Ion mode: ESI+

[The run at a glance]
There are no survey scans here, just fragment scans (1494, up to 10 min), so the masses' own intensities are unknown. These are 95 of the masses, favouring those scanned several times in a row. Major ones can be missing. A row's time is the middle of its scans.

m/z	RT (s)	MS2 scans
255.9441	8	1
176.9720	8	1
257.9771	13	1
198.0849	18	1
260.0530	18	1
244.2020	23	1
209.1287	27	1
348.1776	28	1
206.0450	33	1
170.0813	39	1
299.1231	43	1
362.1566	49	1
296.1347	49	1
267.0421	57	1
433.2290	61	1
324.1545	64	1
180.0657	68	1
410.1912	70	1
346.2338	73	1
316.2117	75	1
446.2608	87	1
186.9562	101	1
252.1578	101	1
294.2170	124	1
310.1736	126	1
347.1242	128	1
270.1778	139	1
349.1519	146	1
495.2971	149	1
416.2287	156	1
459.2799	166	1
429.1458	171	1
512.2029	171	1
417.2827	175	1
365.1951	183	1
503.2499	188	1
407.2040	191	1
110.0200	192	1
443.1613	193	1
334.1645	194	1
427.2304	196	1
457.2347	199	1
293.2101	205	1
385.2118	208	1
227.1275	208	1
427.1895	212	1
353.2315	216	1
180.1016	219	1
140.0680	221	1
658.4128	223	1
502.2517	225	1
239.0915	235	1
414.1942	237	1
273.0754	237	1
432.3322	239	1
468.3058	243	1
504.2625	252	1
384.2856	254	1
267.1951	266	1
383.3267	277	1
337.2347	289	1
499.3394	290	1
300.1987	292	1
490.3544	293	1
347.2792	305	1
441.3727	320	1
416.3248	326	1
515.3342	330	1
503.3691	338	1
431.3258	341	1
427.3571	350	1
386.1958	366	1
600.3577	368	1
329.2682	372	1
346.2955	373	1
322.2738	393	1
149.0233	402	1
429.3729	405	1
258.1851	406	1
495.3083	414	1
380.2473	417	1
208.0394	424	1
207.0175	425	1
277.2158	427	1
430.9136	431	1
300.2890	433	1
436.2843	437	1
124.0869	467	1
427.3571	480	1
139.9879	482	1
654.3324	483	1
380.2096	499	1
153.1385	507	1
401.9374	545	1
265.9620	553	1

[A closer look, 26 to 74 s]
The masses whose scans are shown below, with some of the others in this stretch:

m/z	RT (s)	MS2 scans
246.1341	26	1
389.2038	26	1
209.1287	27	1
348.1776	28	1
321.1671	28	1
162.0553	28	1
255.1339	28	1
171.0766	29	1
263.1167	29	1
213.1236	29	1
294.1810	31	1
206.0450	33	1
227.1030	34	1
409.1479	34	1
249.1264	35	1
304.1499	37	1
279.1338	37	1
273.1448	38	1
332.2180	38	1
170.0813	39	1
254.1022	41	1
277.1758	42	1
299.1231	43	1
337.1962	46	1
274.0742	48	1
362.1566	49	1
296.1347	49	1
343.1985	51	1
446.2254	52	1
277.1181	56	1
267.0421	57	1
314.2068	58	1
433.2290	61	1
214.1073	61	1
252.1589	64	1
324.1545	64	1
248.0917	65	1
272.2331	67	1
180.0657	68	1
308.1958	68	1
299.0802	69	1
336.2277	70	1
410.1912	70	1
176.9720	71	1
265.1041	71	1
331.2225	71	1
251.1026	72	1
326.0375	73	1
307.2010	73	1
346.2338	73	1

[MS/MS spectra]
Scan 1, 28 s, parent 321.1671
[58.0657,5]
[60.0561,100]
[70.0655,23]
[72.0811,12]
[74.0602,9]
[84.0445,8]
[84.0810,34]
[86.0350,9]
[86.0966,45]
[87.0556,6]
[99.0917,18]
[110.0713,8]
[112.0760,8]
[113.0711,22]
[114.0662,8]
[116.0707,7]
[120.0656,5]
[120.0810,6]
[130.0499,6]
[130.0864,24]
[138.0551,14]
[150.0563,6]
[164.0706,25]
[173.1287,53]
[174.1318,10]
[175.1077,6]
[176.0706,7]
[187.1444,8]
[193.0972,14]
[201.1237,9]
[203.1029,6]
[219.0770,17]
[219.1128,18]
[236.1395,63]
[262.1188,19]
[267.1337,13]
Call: By mass alone: 173.1287 C8H17N2O2+, 130.0864 C6H12NO2+, 130.0499 C5H8NO3+, 120.0810 C8H10N+, 120.0656 C4H10NO3+, 116.0707 C5H10NO2+, 114.0662 C4H8N3O+, 113.0711 C5H9N2O+, 112.0760 C6H10NO+, 110.0713 C5H8N3+, 99.0917 C5H11N2+, 87.0556 C3H7N2O+, 86.0966 C5H12N+, 84.0810 C5H10N+, 84.0445 C4H6NO+, 74.0602 C3H8NO+, 72.0811 C4H10N+, 70.0655 C4H8N+, 58.0657 C3H8N+. Commonly read as 86.0966 (leucine or isoleucine immonium), 84.0810 (lysine or pipecolate immonium), 70.0655 (proline immonium), though other structures fit. Ranked ion formulas (unconfirmed): C14H21N6O3+ 0.24. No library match.

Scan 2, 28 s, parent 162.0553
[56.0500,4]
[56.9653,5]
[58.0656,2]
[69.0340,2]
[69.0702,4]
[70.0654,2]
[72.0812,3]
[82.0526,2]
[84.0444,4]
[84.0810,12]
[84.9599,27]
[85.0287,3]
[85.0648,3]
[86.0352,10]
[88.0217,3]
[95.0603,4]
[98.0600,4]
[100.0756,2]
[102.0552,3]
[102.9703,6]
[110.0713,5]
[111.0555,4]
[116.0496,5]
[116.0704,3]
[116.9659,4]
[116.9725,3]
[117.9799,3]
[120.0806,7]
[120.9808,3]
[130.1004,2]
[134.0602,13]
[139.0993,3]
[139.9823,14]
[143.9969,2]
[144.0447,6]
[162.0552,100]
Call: Ion formula probably C9H8NO2+.

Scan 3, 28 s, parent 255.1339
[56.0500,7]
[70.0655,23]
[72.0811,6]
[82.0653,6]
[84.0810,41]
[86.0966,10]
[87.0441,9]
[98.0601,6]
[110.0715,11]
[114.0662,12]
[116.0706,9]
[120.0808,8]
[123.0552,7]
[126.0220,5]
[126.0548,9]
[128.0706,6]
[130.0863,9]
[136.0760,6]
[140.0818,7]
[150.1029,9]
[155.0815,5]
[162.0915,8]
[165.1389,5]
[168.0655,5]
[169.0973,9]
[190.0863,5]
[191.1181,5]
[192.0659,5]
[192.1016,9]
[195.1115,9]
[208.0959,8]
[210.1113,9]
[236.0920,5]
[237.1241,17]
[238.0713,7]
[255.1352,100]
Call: Ion formula probably C12H19N2O4+.
Annotated peaks:
  56.0500 = C3H6N+
  70.0655 = C4H8N+
  72.0811 = C4H10N+
  82.0653 = C5H8N+
  84.0810 = C5H10N+
  86.0966 = C5H12N+
  87.0441 = C4H7O2+
  98.0601 = C5H8NO+
  116.0706 = C5H10NO2+
  120.0808 = C8H10N+
  123.0552 = C6H7N2O+
  126.0548 = C6H8NO2+
  128.0706 = C6H10NO2+
  130.0863 = C6H12NO2+
  136.0760 = C8H10NO+
  155.0815 = C7H11N2O2+
  162.0915 = C10H12NO+ (loss of C2H7NO3)
  165.1389 = C10H17N2+ (loss of C2H2O4)
  168.0655 = C8H10NO3+ (loss of C4H9NO)
  169.0973 = C8H13N2O2+ (loss of C4H6O2)
  190.0863 = C11H12NO2+
  191.1181 = C11H15N2O+ (loss of CH2O2 + H2O)
  192.0659 = C10H10NO3+
  192.1016 = C11H14NO2+ (loss of CH5NO2)
  237.1241 = C12H17N2O3+ (loss of H2O)
  255.1352 = C12H19N2O4+ (precursor)

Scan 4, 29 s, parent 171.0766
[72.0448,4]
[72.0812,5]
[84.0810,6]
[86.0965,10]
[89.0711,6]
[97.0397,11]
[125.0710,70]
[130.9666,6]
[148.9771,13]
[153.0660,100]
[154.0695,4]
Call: Ion C7H11N2O3+, likely [M+H]+ of C7H10N2O3; structure open.
Annotated peaks:
  72.0448 = C3H6NO+ (loss of C4H5NO2)
  72.0812 = C4H10N+ (loss of C3HNO3)
  84.0810 = C5H10N+ (loss of C2HNO3)
  89.0711 = C3H9N2O+ (loss of C4H2O2)
  97.0397 = C4H5N2O+ (loss of C3H6O2)
  125.0710 = C6H9N2O+ (loss of CH2O2)
  153.0660 = C7H9N2O2+ (loss of H2O)
Chance of each structure for C7H10N2O3 [M+H]+:
  4-(2-oxo-1H-imidazol-3-yl)butanoic acid, O=C(O)CCCn1cc[nH]c1=O (22%)
  none of these (78%)

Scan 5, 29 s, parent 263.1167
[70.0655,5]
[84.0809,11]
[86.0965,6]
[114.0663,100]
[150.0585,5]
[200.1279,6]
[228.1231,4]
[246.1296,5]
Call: [M+H]+ of C9H18N4O3S; probably CSCCC(NC(=O)CN(C)C(=N)N)C(=O)O or a near isomer.
Annotated peaks:
  70.0655 = C4H8N+
  84.0809 = C5H10N+
  86.0965 = C5H12N+
  114.0663 = C4H8N3O+
  150.0585 = C5H12NO2S+

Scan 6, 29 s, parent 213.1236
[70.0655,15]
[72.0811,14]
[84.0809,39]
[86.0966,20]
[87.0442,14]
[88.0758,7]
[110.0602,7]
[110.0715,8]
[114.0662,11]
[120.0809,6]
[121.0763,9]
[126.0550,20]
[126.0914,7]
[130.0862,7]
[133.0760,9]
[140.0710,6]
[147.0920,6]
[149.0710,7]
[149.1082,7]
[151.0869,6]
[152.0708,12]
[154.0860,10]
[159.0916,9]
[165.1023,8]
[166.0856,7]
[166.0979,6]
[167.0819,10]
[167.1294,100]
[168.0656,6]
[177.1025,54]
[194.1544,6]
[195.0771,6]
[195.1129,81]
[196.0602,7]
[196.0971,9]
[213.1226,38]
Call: Ion C10H17N2O3+, likely [M+H]+ of C10H16N2O3; structure open.
Annotated peaks:
  70.0655 = C4H8N+
  72.0811 = C4H10N+
  84.0809 = C5H10N+
  86.0966 = C5H12N+
  87.0442 = C4H7O2+
  88.0758 = C4H10NO+
  110.0602 = C6H8NO+
  120.0809 = C8H10N+ (loss of C2H7NO3)
  121.0763 = C7H9N2+ (loss of C3H8O3)
  126.0550 = C6H8NO2+ (loss of C4H9NO)
  126.0914 = C7H12NO+ (loss of C3H5NO2)
  130.0862 = C6H12NO2+ (loss of C4H5NO)
  133.0760 = C8H9N2+
  140.0710 = C7H10NO2+ (loss of C3H7NO)
  147.0920 = C9H11N2+
  149.0710 = C8H9N2O+
  149.1082 = C9H13N2+ (loss of CH2O2 + H2O)
  151.0869 = C8H11N2O+ (loss of C2H6O2)
  152.0708 = C8H10NO2+ (loss of C2H7NO)
  154.0860 = C8H12NO2+ (loss of C2H5NO)
  159.0916 = C10H11N2+ (loss of 3 H2O)
  165.1023 = C9H13N2O+ (loss of CH4O2)
  166.0856 = C9H12NO2+ (loss of CH5NO)
  167.0819 = C8H11N2O2+ (loss of C2H6O)
  168.0656 = C8H10NO3+ (loss of C2H7N)
  177.1025 = C10H13N2O+ (loss of 2 H2O)
  195.1129 = C10H15N2O2+ (loss of H2O)
  196.0971 = C10H14NO3+ (loss of NH3)
  213.1226 = C10H17N2O3+ (precursor)
Chance of each structure for C10H16N2O3 [M+H]+:
  OCCc1cnc(CCO)c(CCO)n1 (in silico) (15%)
  none of these (85%)

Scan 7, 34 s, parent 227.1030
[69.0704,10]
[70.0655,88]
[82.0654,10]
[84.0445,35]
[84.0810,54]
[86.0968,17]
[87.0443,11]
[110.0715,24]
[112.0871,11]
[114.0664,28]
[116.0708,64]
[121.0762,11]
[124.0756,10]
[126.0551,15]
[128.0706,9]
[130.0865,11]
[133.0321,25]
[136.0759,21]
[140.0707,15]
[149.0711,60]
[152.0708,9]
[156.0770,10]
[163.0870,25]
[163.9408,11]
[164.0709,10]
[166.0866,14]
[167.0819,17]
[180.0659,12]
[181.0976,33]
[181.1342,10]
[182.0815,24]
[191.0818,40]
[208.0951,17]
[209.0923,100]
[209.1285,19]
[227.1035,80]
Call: Ion C10H15N2O4+, likely [M+H]+ of C10H14N2O4; structure open.
Annotated peaks:
  69.0704 = C5H9+
  70.0655 = C4H8N+
  82.0654 = C5H8N+
  84.0445 = C4H6NO+
  84.0810 = C5H10N+
  86.0968 = C5H12N+
  87.0443 = C4H7O2+
  116.0708 = C5H10NO2+
  121.0762 = C7H9N2+
  124.0756 = C7H10NO+
  126.0551 = C6H8NO2+
  128.0706 = C6H10NO2+ (loss of C4H5NO2)
  130.0865 = C6H12NO2+ (loss of C4H3NO2)
  136.0759 = C8H10NO+ (loss of C2H5NO3)
  140.0707 = C7H10NO2+ (loss of C3H5NO2)
  149.0711 = C8H9N2O+ (loss of C2H6O3)
  152.0708 = C8H10NO2+ (loss of C2H5NO2)
  163.0870 = C9H11N2O+ (loss of CH2O2 + H2O)
  164.0709 = C9H10NO2+ (loss of CH5NO2)
  166.0866 = C9H12NO2+ (loss of CH3NO2)
  167.0819 = C8H11N2O2+ (loss of C2H4O2)
  180.0659 = C9H10NO3+ (loss of CH5NO)
  181.0976 = C9H13N2O2+ (loss of CH2O2)
  182.0815 = C9H12NO3+ (loss of CH3NO)
  191.0818 = C10H11N2O2+ (loss of 2 H2O)
  209.0923 = C10H13N2O3+ (loss of H2O)
  227.1035 = C10H15N2O4+ (precursor)

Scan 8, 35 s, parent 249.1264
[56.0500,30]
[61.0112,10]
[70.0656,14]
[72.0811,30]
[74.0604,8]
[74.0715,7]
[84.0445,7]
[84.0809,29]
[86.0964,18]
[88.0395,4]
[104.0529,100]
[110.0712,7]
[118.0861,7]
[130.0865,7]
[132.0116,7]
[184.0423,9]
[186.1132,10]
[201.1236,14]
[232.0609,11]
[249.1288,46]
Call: Level 3: C10H20N2O3S | [M+H]+ | met-val or isomer | CSCCC(N)C(=O)NC(C(=O)O)C(C)C.
Annotated peaks:
  56.0500 = C3H6N+
  61.0112 = C2H5S+
  70.0656 = C4H8N+
  72.0811 = C4H10N+
  74.0604 = C3H8NO+
  84.0445 = C4H6NO+
  84.0809 = C5H10N+
  86.0964 = C5H12N+
  104.0529 = C4H10NS+
  118.0861 = C5H12NO2+
  201.1236 = C9H17N2O3+ (loss of CH4S)
  249.1288 = C10H21N2O3S+ (precursor)

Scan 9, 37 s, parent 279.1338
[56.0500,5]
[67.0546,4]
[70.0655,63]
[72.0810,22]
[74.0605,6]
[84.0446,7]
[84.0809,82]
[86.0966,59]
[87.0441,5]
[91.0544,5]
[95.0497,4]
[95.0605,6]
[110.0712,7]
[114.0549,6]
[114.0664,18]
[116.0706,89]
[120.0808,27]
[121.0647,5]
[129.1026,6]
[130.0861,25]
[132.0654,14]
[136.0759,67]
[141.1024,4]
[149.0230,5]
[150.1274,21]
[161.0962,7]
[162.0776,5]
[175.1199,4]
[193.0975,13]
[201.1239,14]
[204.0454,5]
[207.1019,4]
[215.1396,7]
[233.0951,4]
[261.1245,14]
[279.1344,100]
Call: Ion C14H19N2O4+, likely [M+H]+ of C14H18N2O4; structure open.
Annotated peaks:
  56.0500 = C3H6N+
  67.0546 = C5H7+
  70.0655 = C4H8N+
  72.0810 = C4H10N+
  74.0605 = C3H8NO+
  84.0446 = C4H6NO+
  84.0809 = C5H10N+
  86.0966 = C5H12N+
  87.0441 = C4H7O2+
  91.0544 = C7H7+
  95.0497 = C6H7O+
  95.0605 = C5H7N2+
  114.0549 = C5H8NO2+
  116.0706 = C5H10NO2+
  120.0808 = C8H10N+
  121.0647 = C8H9O+
  129.1026 = C6H13N2O+
  130.0861 = C6H12NO2+
  132.0654 = C5H10NO3+
  136.0759 = C8H10NO+
  141.1024 = C7H13N2O+
  149.0230 = C8H5O3+
  150.1274 = C10H16N+
  161.0962 = C11H13O+
  193.0975 = C10H13N2O2+ (loss of C4H6O2)
  207.1019 = C12H15O3+ (loss of C2H4N2O)
  261.1245 = C14H17N2O3+ (loss of H2O)
  279.1344 = C14H19N2O4+ (precursor)
Chance of each structure for C14H18N2O4 [M+H]+:
  tyrosyl-proline, NC(Cc1ccc(O)cc1)C(=O)N1CCCC1C(=O)O (10%)
  none of these (90%)

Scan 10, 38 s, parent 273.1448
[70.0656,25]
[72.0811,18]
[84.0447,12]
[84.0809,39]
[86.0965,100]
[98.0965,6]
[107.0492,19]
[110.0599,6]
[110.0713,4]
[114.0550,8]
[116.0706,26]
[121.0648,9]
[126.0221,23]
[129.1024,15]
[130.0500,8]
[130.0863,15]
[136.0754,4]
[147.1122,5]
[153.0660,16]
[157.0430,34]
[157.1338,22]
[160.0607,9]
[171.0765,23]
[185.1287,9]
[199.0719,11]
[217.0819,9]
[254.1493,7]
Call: Ion C12H21N2O5+, likely [M+H]+ of C12H20N2O5; structure open. Likely class: Carboxylic acids and derivatives.
Annotated peaks:
  70.0656 = C4H8N+
  72.0811 = C4H10N+
  84.0447 = C4H6NO+
  84.0809 = C5H10N+
  86.0965 = C5H12N+
  98.0965 = C6H12N+
  107.0492 = C7H7O+
  110.0599 = C6H8NO+
  114.0550 = C5H8NO2+
  116.0706 = C5H10NO2+
  121.0648 = C8H9O+
  129.1024 = C6H13N2O+
  130.0500 = C5H8NO3+
  130.0863 = C6H12NO2+
  136.0754 = C8H10NO+
  147.1122 = C6H15N2O2+
  153.0660 = C7H9N2O2+
  157.1338 = C8H17N2O+
  160.0607 = C6H10NO4+
  171.0765 = C7H11N2O3+
  185.1287 = C9H17N2O2+ (loss of C3H4O3)
  199.0719 = C8H11N2O4+ (loss of C4H10O)
  217.0819 = C8H13N2O5+ (loss of C4H8)

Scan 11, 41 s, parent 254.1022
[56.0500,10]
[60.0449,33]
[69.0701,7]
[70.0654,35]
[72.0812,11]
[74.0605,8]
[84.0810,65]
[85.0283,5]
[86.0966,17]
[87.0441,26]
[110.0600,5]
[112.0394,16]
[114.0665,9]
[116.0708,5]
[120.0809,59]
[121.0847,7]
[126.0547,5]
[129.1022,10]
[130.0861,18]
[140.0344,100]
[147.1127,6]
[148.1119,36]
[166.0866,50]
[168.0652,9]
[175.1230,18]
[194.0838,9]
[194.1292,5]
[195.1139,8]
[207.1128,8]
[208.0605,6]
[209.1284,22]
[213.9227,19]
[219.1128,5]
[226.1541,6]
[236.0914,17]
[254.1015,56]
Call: Ion C12H16NO5+, likely [M+H]+ of C12H15NO5; structure open.
Annotated peaks:
  56.0500 = C3H6N+
  60.0449 = C2H6NO+
  69.0701 = C5H9+
  70.0654 = C4H8N+
  72.0812 = C4H10N+
  74.0605 = C3H8NO+
  84.0810 = C5H10N+
  85.0283 = C4H5O2+
  86.0966 = C5H12N+
  87.0441 = C4H7O2+
  110.0600 = C6H8NO+
  112.0394 = C5H6NO2+
  116.0708 = C5H10NO2+
  120.0809 = C8H10N+
  126.0547 = C6H8NO2+
  130.0861 = C6H12NO2+
  140.0344 = C6H6NO3+
  148.1119 = C10H14N+
  166.0866 = C9H12NO2+ (loss of C3H4O3)
  168.0652 = C8H10NO3+ (loss of C4H6O2)
  208.0605 = C10H10NO4+ (loss of C2H6O)
  236.0914 = C12H14NO4+ (loss of H2O)
  254.1015 = C12H16NO5+ (precursor)

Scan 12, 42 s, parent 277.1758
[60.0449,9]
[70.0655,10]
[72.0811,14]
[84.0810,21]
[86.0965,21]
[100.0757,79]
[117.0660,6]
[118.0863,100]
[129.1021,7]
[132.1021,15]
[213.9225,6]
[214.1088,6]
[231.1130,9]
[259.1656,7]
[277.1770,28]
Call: Ion C12H25N2O5+, likely [M+H]+ of C12H24N2O5; structure open. Likely class: Carboxylic acids and derivatives.
Annotated peaks:
  60.0449 = C2H6NO+
  70.0655 = C4H8N+
  72.0811 = C4H10N+
  84.0810 = C5H10N+
  86.0965 = C5H12N+
  100.0757 = C5H10NO+
  117.0660 = C4H9N2O2+
  118.0863 = C5H12NO2+
  129.1021 = C6H13N2O+
  132.1021 = C6H14NO2+
  259.1656 = C12H23N2O4+ (loss of H2O)
  277.1770 = C12H25N2O5+ (precursor)

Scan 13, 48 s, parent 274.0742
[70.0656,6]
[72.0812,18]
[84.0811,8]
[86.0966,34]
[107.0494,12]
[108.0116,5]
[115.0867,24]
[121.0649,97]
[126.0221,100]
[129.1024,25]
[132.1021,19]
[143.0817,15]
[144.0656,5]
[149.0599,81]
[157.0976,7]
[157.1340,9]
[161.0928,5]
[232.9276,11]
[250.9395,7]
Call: Ion C11H16NO5S+, likely [M+H]+ of C11H15NO5S; structure open. Likely class: Fatty Acyls.
Annotated peaks:
  70.0656 = C4H8N+
  72.0812 = C4H10N+
  84.0811 = C5H10N+
  86.0966 = C5H12N+
  107.0494 = C7H7O+
  108.0116 = C2H6NO2S+
  121.0649 = C8H9O+
  126.0221 = C2H8NO3S+
  144.0656 = C6H10NO3+
  149.0599 = C9H9O2+
Chance of each structure for C11H15NO5S [M+H]+:
  O=C(CCc1cccc(O)c1)NCCS(=O)(=O)O (in silico) (19%)
  none of these (81%)

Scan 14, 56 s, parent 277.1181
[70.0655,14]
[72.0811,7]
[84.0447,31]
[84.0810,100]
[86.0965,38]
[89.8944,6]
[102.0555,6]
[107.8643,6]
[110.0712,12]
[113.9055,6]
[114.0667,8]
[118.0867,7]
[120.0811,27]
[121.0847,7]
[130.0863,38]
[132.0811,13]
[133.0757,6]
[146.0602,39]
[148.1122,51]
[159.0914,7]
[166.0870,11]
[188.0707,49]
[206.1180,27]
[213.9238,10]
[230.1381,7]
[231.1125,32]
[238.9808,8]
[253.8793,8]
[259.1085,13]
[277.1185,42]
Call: Ion C14H17N2O4+, likely [M+H]+ of C14H16N2O4; structure open. Likely class: Carboxylic acids and derivatives.
Annotated peaks:
  70.0655 = C4H8N+
  72.0811 = C4H10N+
  84.0447 = C4H6NO+
  84.0810 = C5H10N+
  86.0965 = C5H12N+
  102.0555 = C4H8NO2+
  118.0867 = C5H12NO2+
  120.0811 = C8H10N+
  130.0863 = C6H12NO2+
  132.0811 = C9H10N+
  133.0757 = C8H9N2+
  146.0602 = C9H8NO+
  148.1122 = C10H14N+
  159.0914 = C10H11N2+
  166.0870 = C9H12NO2+
  188.0707 = C11H10NO2+ (loss of C3H7NO2)
  206.1180 = C12H16NO2+ (loss of C2HNO2)
  231.1125 = C13H15N2O2+ (loss of CH2O2)
  259.1085 = C14H15N2O3+ (loss of H2O)
  277.1185 = C14H17N2O4+ (precursor)

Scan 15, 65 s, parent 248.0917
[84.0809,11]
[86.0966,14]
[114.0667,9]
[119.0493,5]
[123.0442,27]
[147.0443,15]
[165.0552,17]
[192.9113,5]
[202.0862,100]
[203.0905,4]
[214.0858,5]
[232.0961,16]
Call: Ion C13H14NO4+, likely [M+H]+ of C13H13NO4; structure open.
Annotated peaks:
  84.0809 = C5H10N+
  119.0493 = C8H7O+
  123.0442 = C7H7O2+
  147.0443 = C9H7O2+
  165.0552 = C9H9O3+ (loss of C4H5NO)
  202.0862 = C12H12NO2+ (loss of CH2O2)
Chance of each structure for C13H13NO4 [M+H]+:
  2-(but-2-ynoylamino)-3-(4-hydroxyphenyl)propanoic acid, CC#CC(=O)NC(Cc1ccc(O)cc1)C(=O)O (38%)
  none of these (62%)

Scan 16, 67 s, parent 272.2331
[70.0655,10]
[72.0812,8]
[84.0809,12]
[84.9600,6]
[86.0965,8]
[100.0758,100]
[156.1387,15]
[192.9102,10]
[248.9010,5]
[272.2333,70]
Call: Ion formula C14H30N3O2+; adduct and structure open.
Annotated peaks:
  70.0655 = C4H8N+
  72.0812 = C4H10N+
  84.0809 = C5H10N+
  86.0965 = C5H12N+
  100.0758 = C5H10NO+
  156.1387 = C9H18NO+
  272.2333 = C14H30N3O2+ (precursor)

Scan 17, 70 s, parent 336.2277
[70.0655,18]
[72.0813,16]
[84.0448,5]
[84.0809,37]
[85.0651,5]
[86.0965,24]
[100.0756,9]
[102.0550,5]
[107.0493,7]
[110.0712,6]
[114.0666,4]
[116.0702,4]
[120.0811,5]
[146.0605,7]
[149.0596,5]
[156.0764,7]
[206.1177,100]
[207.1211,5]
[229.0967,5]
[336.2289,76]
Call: Ion C18H30N3O3+, likely [M+H]+ of C18H29N3O3; structure open.
Annotated peaks:
  70.0655 = C4H8N+
  72.0813 = C4H10N+
  84.0448 = C4H6NO+
  84.0809 = C5H10N+
  85.0651 = C5H9O+
  86.0965 = C5H12N+
  100.0756 = C5H10NO+
  102.0550 = C4H8NO2+
  107.0493 = C7H7O+
  110.0712 = C5H8N3+
  114.0666 = C4H8N3O+
  116.0702 = C5H10NO2+
  120.0811 = C8H10N+
  146.0605 = C9H8NO+
  149.0596 = C9H9O2+
  156.0764 = C6H10N3O2+
  206.1177 = C12H16NO2+
  336.2289 = C18H30N3O3+ (precursor)
Chance of each structure for C18H29N3O3 [M+H]+:
  CC(=O)NCCCCNCCCNC(=O)CCc1ccc(O)cc1 (in silico) (15%)
  CC(=O)NCCCNCCCCNC(=O)CCc1ccc(O)cc1 (in silico) (3%)
  none of these (82%)

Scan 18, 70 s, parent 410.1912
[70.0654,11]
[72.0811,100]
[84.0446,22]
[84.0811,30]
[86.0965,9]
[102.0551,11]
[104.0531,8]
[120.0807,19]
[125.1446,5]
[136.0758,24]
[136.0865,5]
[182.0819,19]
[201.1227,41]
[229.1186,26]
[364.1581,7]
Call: Ion C19H28N3O7+, likely [M+H]+ of C19H27N3O7; structure open. Likely class: Polypeptides.
Annotated peaks:
  70.0654 = C4H8N+
  72.0811 = C4H10N+
  84.0446 = C4H6NO+
  84.0811 = C5H10N+
  86.0965 = C5H12N+
  102.0551 = C4H8NO2+
  120.0807 = C8H10N+
  136.0758 = C8H10NO+
  136.0865 = C7H10N3+
  182.0819 = C9H12NO3+
  201.1227 = C9H17N2O3+
  229.1186 = C10H17N2O4+
Chance of each structure for C19H27N3O7 [M+H]+:
  Val-Glu-Tyr, CC(C)C(N)C(=O)NC(CCC(=O)O)C(=O)NC(Cc1ccc(O)cc1)C(=O)O (48%)
  Glu-Val-Tyr, CC(C)C(NC(=O)C(N)CCC(=O)O)C(=O)NC(Cc1ccc(O)cc1)C(=O)O (8%)
  none of these (44%)

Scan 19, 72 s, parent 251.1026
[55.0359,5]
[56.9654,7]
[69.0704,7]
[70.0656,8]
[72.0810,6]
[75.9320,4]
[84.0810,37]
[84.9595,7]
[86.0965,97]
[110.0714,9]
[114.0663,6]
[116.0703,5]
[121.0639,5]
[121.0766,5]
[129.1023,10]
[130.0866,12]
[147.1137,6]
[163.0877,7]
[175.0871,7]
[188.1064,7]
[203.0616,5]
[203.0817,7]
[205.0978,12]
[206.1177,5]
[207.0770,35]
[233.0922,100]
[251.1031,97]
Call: Ion formula C12H15N2O4+; adduct and structure open.
Annotated peaks:
  69.0704 = C5H9+
  70.0656 = C4H8N+
  72.0810 = C4H10N+
  84.0810 = C5H10N+
  116.0703 = C5H10NO2+
  121.0766 = C7H9N2+
  130.0866 = C6H12NO2+
  163.0877 = C9H11N2O+ (loss of C3H4O3)
  175.0871 = C10H11N2O+ (loss of C2H4O3)
  203.0817 = C11H11N2O2+ (loss of CH4O2)
  205.0978 = C11H13N2O2+ (loss of CH2O2)
  207.0770 = C10H11N2O3+ (loss of C2H4O)
  233.0922 = C12H13N2O3+ (loss of H2O)
  251.1031 = C12H15N2O4+ (precursor)

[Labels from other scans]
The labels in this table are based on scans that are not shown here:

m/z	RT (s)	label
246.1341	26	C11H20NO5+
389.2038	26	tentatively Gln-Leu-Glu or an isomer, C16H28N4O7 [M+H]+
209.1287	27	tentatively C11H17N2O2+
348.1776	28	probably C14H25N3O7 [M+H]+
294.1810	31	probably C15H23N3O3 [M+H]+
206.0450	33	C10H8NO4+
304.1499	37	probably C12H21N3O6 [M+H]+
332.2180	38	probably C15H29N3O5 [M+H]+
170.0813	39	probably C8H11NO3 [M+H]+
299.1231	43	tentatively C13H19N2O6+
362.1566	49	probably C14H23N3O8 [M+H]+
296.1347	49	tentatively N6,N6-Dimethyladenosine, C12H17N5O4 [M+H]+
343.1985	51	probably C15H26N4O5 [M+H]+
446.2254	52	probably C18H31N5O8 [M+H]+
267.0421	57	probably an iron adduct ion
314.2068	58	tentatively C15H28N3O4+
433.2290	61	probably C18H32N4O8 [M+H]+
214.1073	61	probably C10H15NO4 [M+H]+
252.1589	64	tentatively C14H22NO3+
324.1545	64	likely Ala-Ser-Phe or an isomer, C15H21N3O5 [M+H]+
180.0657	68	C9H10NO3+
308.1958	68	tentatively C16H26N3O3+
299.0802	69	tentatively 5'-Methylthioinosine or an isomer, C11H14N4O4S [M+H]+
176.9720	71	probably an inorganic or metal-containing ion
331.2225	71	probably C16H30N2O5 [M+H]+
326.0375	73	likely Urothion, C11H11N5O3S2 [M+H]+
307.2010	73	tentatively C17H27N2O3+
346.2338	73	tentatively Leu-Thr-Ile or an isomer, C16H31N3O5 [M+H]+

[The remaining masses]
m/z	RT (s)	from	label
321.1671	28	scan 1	unassigned
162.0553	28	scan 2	tentatively C9H8NO2+
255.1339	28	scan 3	tentatively C12H19N2O4+
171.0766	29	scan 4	probably C7H10N2O3 [M+H]+
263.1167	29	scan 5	likely CSCCC(NC(=O)CN(C)C(=N)N)C(=O)O or an isomer, C9H18N4O3S [M+H]+
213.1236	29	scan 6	probably C10H16N2O3 [M+H]+
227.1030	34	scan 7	probably C10H14N2O4 [M+H]+
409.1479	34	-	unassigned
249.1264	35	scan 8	tentatively met-val or an isomer, C10H20N2O3S [M+H]+
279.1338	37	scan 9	probably C14H18N2O4 [M+H]+
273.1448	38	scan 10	probably C12H20N2O5 [M+H]+
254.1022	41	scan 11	probably C12H15NO5 [M+H]+
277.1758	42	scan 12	probably C12H24N2O5 [M+H]+
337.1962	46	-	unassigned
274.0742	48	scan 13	probably C11H15NO5S [M+H]+
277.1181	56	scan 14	probably C14H16N2O4 [M+H]+
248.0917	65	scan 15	probably C13H13NO4 [M+H]+
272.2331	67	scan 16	C14H30N3O2+
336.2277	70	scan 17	probably C18H29N3O3 [M+H]+
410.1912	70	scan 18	probably C19H27N3O7 [M+H]+
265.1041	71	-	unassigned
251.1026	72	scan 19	C12H15N2O4+